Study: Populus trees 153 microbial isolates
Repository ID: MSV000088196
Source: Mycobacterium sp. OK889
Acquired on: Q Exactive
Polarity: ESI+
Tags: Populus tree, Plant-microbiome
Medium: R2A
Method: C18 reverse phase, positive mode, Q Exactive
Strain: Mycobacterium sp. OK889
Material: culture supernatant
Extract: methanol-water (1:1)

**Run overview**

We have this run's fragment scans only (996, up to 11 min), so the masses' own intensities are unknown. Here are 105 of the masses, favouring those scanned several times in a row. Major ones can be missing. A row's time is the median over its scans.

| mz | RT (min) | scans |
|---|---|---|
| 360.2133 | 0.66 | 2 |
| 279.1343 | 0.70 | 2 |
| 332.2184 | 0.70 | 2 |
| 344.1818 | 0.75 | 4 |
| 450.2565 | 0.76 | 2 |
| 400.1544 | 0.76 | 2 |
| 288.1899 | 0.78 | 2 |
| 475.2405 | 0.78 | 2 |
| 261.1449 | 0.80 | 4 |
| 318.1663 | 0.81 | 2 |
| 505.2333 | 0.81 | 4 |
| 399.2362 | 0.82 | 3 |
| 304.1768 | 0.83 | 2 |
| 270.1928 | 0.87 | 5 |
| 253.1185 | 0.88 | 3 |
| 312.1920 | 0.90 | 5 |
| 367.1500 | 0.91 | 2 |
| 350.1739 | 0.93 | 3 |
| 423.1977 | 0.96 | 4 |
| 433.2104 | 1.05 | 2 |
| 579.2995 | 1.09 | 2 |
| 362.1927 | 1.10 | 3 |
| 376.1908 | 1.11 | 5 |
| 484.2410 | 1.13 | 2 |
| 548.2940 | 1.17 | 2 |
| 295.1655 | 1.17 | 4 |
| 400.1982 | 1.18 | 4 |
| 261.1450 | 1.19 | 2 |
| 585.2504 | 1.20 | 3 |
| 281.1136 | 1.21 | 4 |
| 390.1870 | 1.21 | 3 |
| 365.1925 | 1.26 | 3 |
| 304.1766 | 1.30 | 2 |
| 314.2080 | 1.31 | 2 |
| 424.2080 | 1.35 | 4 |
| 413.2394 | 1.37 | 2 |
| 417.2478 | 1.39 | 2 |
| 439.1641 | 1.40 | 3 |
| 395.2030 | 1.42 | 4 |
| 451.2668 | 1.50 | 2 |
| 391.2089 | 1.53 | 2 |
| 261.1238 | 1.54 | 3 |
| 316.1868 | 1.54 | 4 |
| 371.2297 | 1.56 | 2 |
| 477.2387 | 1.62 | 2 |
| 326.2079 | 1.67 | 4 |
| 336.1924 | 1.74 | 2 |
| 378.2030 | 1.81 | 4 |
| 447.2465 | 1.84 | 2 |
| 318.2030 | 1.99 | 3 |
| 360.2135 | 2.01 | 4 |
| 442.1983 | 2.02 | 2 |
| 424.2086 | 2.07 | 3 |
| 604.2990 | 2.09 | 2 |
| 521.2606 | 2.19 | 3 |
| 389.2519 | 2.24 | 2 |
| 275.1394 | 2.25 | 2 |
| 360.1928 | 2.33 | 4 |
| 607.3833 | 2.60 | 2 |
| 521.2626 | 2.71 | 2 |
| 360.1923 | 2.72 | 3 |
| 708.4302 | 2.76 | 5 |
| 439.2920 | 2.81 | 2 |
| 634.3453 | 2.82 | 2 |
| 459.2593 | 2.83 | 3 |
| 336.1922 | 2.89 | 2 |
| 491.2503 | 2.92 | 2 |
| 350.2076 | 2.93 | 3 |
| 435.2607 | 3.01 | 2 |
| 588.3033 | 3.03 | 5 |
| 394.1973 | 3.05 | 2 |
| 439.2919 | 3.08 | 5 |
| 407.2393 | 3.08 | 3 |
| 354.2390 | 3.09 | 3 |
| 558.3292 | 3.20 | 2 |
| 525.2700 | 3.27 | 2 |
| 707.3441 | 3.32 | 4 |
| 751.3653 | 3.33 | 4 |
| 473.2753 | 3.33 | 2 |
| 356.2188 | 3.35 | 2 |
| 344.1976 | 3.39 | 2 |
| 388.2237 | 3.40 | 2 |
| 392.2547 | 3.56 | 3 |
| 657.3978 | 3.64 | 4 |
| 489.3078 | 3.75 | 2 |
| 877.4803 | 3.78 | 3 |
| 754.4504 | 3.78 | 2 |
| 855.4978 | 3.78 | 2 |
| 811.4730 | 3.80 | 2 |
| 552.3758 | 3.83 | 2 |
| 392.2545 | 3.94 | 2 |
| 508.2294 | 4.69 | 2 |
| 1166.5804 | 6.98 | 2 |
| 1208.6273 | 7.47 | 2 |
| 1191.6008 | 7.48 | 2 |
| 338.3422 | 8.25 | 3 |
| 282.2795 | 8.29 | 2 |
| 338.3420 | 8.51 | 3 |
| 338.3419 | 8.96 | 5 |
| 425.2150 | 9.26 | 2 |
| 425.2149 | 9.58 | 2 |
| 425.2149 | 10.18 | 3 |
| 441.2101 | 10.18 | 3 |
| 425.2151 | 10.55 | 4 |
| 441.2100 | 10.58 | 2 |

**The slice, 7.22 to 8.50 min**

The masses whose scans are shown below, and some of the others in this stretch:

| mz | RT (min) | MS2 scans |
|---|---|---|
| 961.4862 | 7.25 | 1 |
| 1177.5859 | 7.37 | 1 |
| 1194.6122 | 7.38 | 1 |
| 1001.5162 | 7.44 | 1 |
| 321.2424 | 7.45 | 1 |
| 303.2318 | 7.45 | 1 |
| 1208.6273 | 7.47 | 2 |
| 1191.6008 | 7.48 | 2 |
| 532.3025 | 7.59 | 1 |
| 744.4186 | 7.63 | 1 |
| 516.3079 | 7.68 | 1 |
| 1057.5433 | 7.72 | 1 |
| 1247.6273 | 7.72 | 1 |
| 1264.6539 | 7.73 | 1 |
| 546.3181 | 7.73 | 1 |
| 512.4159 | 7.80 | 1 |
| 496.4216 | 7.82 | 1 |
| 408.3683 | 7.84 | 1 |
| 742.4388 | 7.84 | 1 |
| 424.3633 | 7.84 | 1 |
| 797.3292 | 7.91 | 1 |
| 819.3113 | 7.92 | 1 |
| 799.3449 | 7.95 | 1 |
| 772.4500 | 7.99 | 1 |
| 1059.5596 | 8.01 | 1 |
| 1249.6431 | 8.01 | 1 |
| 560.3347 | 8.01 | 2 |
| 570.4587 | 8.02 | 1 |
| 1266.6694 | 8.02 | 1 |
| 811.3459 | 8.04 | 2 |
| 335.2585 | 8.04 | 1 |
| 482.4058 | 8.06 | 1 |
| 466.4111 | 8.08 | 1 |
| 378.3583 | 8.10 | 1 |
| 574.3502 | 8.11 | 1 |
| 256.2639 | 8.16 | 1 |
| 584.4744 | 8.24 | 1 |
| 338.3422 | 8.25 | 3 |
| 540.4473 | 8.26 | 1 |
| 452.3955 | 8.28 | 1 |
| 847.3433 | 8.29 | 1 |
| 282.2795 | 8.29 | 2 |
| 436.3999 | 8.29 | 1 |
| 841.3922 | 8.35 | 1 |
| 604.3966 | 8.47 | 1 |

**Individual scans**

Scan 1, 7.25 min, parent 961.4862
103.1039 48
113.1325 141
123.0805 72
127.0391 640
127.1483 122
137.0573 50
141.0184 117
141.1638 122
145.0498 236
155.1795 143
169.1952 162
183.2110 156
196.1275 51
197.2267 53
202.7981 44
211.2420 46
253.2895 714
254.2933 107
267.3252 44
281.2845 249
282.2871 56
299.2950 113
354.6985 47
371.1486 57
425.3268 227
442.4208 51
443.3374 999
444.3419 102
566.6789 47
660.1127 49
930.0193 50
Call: Low-mass fragments fit 169.1952 C12H25+, 155.1795 C11H23+, 145.0498 C6H9O4+, 127.0391 C6H7O3+, 113.1325 C8H17+.

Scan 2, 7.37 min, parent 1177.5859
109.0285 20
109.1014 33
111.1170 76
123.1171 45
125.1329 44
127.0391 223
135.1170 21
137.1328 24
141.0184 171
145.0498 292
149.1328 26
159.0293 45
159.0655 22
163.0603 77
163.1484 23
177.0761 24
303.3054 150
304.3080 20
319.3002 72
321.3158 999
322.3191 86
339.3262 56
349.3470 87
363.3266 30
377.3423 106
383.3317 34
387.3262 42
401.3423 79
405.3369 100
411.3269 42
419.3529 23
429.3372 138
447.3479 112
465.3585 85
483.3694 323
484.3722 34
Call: Low-mass fragments fit 163.0603 C6H11O5+, 145.0498 C6H9O4+, 141.0184 C6H5O4+, 127.0391 C6H7O3+, 111.1170 C8H15+.

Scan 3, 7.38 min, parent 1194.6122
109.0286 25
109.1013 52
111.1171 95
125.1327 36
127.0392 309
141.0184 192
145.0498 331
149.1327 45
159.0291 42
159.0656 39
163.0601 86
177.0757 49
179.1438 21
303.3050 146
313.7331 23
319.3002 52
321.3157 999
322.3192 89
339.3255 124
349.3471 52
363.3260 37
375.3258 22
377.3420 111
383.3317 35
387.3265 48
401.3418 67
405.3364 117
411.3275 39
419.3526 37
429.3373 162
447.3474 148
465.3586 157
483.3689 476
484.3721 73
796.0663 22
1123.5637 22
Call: Low-mass fragments fit 145.0498 C6H9O4+, 141.0184 C6H5O4+, 127.0392 C6H7O3+, 111.1171 C8H15+, 109.1013 C8H13+.

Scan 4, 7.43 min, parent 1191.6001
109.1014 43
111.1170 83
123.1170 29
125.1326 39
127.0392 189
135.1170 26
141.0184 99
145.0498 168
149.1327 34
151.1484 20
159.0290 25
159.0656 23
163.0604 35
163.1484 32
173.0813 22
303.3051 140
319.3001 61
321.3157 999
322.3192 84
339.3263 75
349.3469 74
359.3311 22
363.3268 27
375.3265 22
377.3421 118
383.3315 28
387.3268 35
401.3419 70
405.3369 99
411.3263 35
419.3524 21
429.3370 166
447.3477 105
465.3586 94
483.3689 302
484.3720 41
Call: Low-mass fragments fit 145.0498 C6H9O4+, 141.0184 C6H5O4+, 127.0392 C6H7O3+, 111.1170 C8H15+.

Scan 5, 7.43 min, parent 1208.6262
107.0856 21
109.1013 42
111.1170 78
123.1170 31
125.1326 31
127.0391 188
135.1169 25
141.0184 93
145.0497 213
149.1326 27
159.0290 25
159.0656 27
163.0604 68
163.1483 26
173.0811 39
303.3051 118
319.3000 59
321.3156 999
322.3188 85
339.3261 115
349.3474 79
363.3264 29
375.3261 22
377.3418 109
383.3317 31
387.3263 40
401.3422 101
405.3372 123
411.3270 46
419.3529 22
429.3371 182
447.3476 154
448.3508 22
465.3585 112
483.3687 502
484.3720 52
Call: Low-mass fragments fit 163.0604 C6H11O5+, 145.0497 C6H9O4+, 141.0184 C6H5O4+, 127.0391 C6H7O3+, 111.1170 C8H15+.

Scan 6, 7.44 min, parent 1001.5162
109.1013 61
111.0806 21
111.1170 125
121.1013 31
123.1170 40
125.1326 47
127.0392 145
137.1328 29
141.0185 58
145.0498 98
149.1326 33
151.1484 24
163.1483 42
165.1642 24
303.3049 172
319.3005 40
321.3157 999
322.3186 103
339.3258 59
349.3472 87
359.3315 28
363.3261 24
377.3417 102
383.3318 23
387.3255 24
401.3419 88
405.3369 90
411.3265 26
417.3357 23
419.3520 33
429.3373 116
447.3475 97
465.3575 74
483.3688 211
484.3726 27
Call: Low-mass fragments fit 145.0498 C6H9O4+, 141.0185 C6H5O4+, 127.0392 C6H7O3+, 111.1170 C8H15+, 109.1013 C8H13+.

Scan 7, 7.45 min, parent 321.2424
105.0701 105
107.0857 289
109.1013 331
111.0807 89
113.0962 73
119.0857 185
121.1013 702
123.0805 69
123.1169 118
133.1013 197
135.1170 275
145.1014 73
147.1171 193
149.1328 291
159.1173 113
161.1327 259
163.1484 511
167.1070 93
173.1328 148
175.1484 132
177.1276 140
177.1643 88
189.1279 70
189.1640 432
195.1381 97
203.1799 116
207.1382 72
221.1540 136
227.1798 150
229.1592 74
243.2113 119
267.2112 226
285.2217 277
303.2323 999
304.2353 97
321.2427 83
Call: Assigned product ions: 303.2323 C20H31O2+, 163.1484 C12H19+, 121.1013 C9H13+. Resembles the [M+H-H2O]+ spectrum of Deoxycholic acid (CC(CCC(=O)O)C1CCC2C3CCC4CC(O)CCC4(C)C3CC(O)C12C, m/z 375.2894); the precursor differs by -C4H6. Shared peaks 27, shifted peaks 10. That gives C20H33O3+. The scaffold is a hypothesis.

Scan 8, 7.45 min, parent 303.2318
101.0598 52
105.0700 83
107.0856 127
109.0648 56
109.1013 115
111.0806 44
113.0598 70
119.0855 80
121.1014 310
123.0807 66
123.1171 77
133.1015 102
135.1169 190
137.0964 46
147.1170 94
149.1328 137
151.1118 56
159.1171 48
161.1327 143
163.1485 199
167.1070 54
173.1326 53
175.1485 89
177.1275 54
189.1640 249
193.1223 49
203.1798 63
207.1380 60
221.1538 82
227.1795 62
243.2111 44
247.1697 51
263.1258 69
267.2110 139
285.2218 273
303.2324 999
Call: Fragments: 285.2218 C20H29O+, 121.1014 C9H13+. Composition C20H31O2+; not identified further.

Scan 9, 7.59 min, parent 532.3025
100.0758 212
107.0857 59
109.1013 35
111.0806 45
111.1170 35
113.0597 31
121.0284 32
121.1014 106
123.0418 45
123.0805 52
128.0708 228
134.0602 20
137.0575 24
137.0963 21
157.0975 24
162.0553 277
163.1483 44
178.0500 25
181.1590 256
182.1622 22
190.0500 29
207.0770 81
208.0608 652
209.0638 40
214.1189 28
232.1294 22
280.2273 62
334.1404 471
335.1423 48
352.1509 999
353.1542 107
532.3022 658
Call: Assigned product ions: 352.1509 C16H22N3O6+, 334.1404 C16H20N3O5+, 208.0608 C10H10NO4+. Tentative composition C28H42N3O7+.

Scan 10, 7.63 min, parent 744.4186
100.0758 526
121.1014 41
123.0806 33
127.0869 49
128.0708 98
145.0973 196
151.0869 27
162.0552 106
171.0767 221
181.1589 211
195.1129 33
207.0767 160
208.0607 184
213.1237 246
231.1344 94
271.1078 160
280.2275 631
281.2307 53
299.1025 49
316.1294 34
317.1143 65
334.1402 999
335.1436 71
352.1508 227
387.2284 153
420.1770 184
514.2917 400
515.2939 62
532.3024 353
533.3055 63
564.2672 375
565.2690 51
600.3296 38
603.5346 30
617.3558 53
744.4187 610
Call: Fragments: 334.1402 C16H20N3O5+, 280.2275 C17H30NO2+, 100.0758 C5H10NO+. Ion C38H58N5O10+, likely [M+H]+ of C38H57N5O10; structure open. Class: Peptidomimetics.
Possible structures for C38H57N5O10 [M+H]+ (probability):
  CCCCCCCCCC=CC(=O)N(O)CCCCC(NC(=O)C1COC(c2ccccc2O)=N1)C(=O)OC(C)CC(=O)NC1CCCCN(O)C1=O (in silico) 0.10
  other 0.90

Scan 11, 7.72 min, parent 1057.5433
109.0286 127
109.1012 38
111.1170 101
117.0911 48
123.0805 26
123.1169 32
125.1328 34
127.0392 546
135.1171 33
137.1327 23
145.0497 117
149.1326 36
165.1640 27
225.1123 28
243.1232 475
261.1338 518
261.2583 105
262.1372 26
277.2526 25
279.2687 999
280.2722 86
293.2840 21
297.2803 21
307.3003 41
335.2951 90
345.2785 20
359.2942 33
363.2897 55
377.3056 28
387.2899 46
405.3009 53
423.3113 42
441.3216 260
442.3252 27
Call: Peaks explained: 279.2687 C19H35O+, 261.1338 C12H21O6+, 243.1232 C12H19O5+, 127.0392 C6H7O3+. Tentative composition C49H85O24+.

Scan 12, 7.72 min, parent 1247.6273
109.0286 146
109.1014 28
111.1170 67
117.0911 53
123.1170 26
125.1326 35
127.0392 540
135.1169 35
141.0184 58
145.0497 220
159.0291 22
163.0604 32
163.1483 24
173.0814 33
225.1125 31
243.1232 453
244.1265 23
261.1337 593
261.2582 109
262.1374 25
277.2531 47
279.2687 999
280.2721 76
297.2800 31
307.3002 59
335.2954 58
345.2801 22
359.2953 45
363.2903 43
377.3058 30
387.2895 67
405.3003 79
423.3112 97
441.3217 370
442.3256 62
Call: Low-mass fragments fit 145.0497 C6H9O4+, 141.0184 C6H5O4+, 127.0392 C6H7O3+, 111.1170 C8H15+, 109.0286 C6H5O2+.

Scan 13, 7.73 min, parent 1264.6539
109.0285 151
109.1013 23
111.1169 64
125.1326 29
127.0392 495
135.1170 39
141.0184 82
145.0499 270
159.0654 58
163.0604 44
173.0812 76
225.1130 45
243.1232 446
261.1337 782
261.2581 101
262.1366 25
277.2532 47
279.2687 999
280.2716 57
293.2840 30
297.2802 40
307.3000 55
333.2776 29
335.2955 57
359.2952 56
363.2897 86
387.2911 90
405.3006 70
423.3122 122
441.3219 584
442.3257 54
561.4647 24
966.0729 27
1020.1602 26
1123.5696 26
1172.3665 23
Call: Low-mass fragments fit 173.0812 C8H13O4+, 145.0499 C6H9O4+, 141.0184 C6H5O4+, 127.0392 C6H7O3+, 109.0285 C6H5O2+.

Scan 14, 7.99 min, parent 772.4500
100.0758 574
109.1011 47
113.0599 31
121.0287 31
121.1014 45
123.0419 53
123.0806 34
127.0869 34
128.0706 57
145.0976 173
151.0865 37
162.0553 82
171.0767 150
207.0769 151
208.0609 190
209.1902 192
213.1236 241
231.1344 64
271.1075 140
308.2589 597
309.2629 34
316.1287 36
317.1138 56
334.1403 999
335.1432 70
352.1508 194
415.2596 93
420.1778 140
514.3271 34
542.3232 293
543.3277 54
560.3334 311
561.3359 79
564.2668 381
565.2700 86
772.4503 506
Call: Tentative composition C40H62N5O10+.

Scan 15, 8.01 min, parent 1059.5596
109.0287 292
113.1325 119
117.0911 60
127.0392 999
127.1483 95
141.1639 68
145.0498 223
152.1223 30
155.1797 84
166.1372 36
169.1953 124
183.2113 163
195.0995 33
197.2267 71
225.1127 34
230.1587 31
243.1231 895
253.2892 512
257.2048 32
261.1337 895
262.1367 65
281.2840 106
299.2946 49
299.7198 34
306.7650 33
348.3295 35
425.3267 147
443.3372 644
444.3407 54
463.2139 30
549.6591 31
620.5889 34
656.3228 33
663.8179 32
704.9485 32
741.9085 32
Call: Low-mass fragments fit 169.1953 C12H25+, 145.0498 C6H9O4+, 127.0392 C6H7O3+, 113.1325 C8H17+, 109.0287 C6H5O2+.

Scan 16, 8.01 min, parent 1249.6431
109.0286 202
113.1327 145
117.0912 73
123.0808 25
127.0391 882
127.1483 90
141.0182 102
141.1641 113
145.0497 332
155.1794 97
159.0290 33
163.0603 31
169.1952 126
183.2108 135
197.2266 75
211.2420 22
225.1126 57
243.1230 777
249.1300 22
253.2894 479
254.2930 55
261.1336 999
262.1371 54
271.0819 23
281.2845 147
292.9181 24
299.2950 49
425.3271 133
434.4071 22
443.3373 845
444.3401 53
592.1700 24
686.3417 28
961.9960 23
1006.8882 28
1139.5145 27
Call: Low-mass fragments fit 169.1952 C12H25+, 145.0497 C6H9O4+, 127.0391 C6H7O3+, 113.1327 C8H17+, 109.0286 C6H5O2+.

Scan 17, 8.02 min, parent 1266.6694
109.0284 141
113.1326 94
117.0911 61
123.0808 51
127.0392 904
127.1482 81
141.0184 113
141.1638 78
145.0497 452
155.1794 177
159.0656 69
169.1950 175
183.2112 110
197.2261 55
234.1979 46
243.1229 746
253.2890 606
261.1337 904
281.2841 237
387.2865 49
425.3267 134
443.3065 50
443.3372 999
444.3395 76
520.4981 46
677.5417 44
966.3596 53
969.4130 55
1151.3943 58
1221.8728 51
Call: Low-mass fragments fit 169.1950 C12H25+, 155.1794 C11H23+, 145.0497 C6H9O4+, 127.0392 C6H7O3+, 109.0284 C6H5O2+.

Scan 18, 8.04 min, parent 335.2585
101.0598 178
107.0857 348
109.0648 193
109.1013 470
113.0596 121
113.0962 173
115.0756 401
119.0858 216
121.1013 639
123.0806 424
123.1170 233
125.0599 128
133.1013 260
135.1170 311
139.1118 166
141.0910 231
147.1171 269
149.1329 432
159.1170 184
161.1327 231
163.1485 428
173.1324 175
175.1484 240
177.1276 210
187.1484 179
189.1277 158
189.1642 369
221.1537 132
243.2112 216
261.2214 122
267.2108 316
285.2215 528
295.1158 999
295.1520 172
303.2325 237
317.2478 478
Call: Precursor loses H2O to 317.2478, CH4O to 303.2325. Assigned product ions: 317.2478 C21H33O2+, 285.2215 C20H29O+, 121.1013 C9H13+, 109.1013 C8H13+. Composition C21H35O3+; not identified further.

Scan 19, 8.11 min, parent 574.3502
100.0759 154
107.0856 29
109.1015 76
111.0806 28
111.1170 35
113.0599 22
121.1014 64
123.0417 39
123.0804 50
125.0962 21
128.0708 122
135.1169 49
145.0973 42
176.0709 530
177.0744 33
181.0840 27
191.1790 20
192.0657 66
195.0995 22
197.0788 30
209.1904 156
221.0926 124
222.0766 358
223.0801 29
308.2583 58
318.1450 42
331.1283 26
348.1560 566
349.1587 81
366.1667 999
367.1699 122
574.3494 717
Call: Fragment formulas: 366.1667 C17H24N3O6+, 348.1560 C17H22N3O5+, 222.0766 C11H12NO4+, 209.1904 C14H25O+, 176.0709 C10H10NO2+, 100.0759 C5H10NO+. Ion C31H48N3O7+, likely [M+H]+ of C31H47N3O7; structure open.

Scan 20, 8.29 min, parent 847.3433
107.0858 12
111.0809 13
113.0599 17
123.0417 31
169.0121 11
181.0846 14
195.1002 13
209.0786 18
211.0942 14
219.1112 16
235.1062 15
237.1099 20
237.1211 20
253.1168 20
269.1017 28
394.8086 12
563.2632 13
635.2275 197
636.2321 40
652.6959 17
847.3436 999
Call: Low-mass fragments fit 113.0599 C6H9O2+, 111.0809 C7H11O+, 107.0858 C8H11+.

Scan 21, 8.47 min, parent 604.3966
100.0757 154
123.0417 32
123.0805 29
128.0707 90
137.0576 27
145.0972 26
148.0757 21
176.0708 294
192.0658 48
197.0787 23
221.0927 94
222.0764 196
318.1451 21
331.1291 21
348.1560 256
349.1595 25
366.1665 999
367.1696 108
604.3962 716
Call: Assigned product ions: 366.1665 C17H24N3O6+, 176.0708 C10H10NO2+. Ion C33H54N3O7+, likely [M+H]+ of C33H53N3O7; structure open. Class: Carboxylic acids and derivatives.
Possible structures for C33H53N3O7 [M+H]+ (probability):
  CCCCCCCCCCCCCCCC(=O)N(O)CCCCC(NC(=O)C1(C)COC(c2ccccc2O)=N1)C(=O)O (in silico) 0.10
  other 0.90

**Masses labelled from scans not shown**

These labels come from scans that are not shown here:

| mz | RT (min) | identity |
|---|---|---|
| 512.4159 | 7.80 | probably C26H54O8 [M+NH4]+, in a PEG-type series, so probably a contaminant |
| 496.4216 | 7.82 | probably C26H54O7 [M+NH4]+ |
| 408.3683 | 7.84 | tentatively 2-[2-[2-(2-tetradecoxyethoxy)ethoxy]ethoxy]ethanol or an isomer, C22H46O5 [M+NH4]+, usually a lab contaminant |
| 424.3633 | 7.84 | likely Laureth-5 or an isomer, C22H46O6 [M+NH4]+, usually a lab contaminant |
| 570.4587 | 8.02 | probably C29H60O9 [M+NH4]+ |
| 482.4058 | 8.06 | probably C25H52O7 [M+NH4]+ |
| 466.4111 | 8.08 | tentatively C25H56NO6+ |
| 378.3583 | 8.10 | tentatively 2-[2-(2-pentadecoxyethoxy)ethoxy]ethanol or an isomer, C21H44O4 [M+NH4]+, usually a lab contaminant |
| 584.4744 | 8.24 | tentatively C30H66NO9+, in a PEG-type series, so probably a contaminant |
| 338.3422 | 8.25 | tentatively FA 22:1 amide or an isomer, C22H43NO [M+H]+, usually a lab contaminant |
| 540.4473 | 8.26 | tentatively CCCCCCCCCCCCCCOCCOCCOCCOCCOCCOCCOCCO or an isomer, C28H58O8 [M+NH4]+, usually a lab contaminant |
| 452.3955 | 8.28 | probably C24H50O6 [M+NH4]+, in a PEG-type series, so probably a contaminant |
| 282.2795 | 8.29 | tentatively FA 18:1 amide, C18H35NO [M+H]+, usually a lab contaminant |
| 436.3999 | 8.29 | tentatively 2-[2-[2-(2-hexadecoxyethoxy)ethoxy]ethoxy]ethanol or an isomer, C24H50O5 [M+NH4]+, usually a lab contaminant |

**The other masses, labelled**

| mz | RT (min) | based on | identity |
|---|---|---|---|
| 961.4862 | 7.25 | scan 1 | unlabelled |
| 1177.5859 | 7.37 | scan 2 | unlabelled |
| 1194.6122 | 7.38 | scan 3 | unlabelled |
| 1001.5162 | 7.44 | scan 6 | unlabelled |
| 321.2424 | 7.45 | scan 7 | C20H33O3+ |
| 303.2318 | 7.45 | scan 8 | C20H31O2+ |
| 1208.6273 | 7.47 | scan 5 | unlabelled |
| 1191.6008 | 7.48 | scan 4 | unlabelled |
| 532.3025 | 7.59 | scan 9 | tentatively C28H42N3O7+ |
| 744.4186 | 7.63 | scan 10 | probably C38H57N5O10 [M+H]+ |
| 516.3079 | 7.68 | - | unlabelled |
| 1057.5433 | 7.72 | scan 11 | tentatively C49H85O24+ |
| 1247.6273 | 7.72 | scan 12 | unlabelled |
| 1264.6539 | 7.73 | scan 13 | unlabelled |
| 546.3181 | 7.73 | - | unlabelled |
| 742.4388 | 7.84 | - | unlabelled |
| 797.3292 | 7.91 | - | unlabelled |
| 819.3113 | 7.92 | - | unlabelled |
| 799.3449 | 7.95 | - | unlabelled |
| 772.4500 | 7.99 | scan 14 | tentatively C40H62N5O10+ |
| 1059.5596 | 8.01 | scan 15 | unlabelled |
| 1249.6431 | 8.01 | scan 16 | unlabelled |
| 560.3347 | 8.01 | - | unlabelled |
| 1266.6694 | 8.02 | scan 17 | unlabelled |
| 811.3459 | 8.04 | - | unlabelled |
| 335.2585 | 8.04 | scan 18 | C21H35O3+ |
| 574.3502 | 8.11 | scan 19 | probably C31H47N3O7 [M+H]+ |
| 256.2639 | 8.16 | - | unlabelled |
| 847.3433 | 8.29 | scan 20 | unlabelled |
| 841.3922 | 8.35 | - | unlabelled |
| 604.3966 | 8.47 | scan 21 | probably C33H53N3O7 [M+H]+ |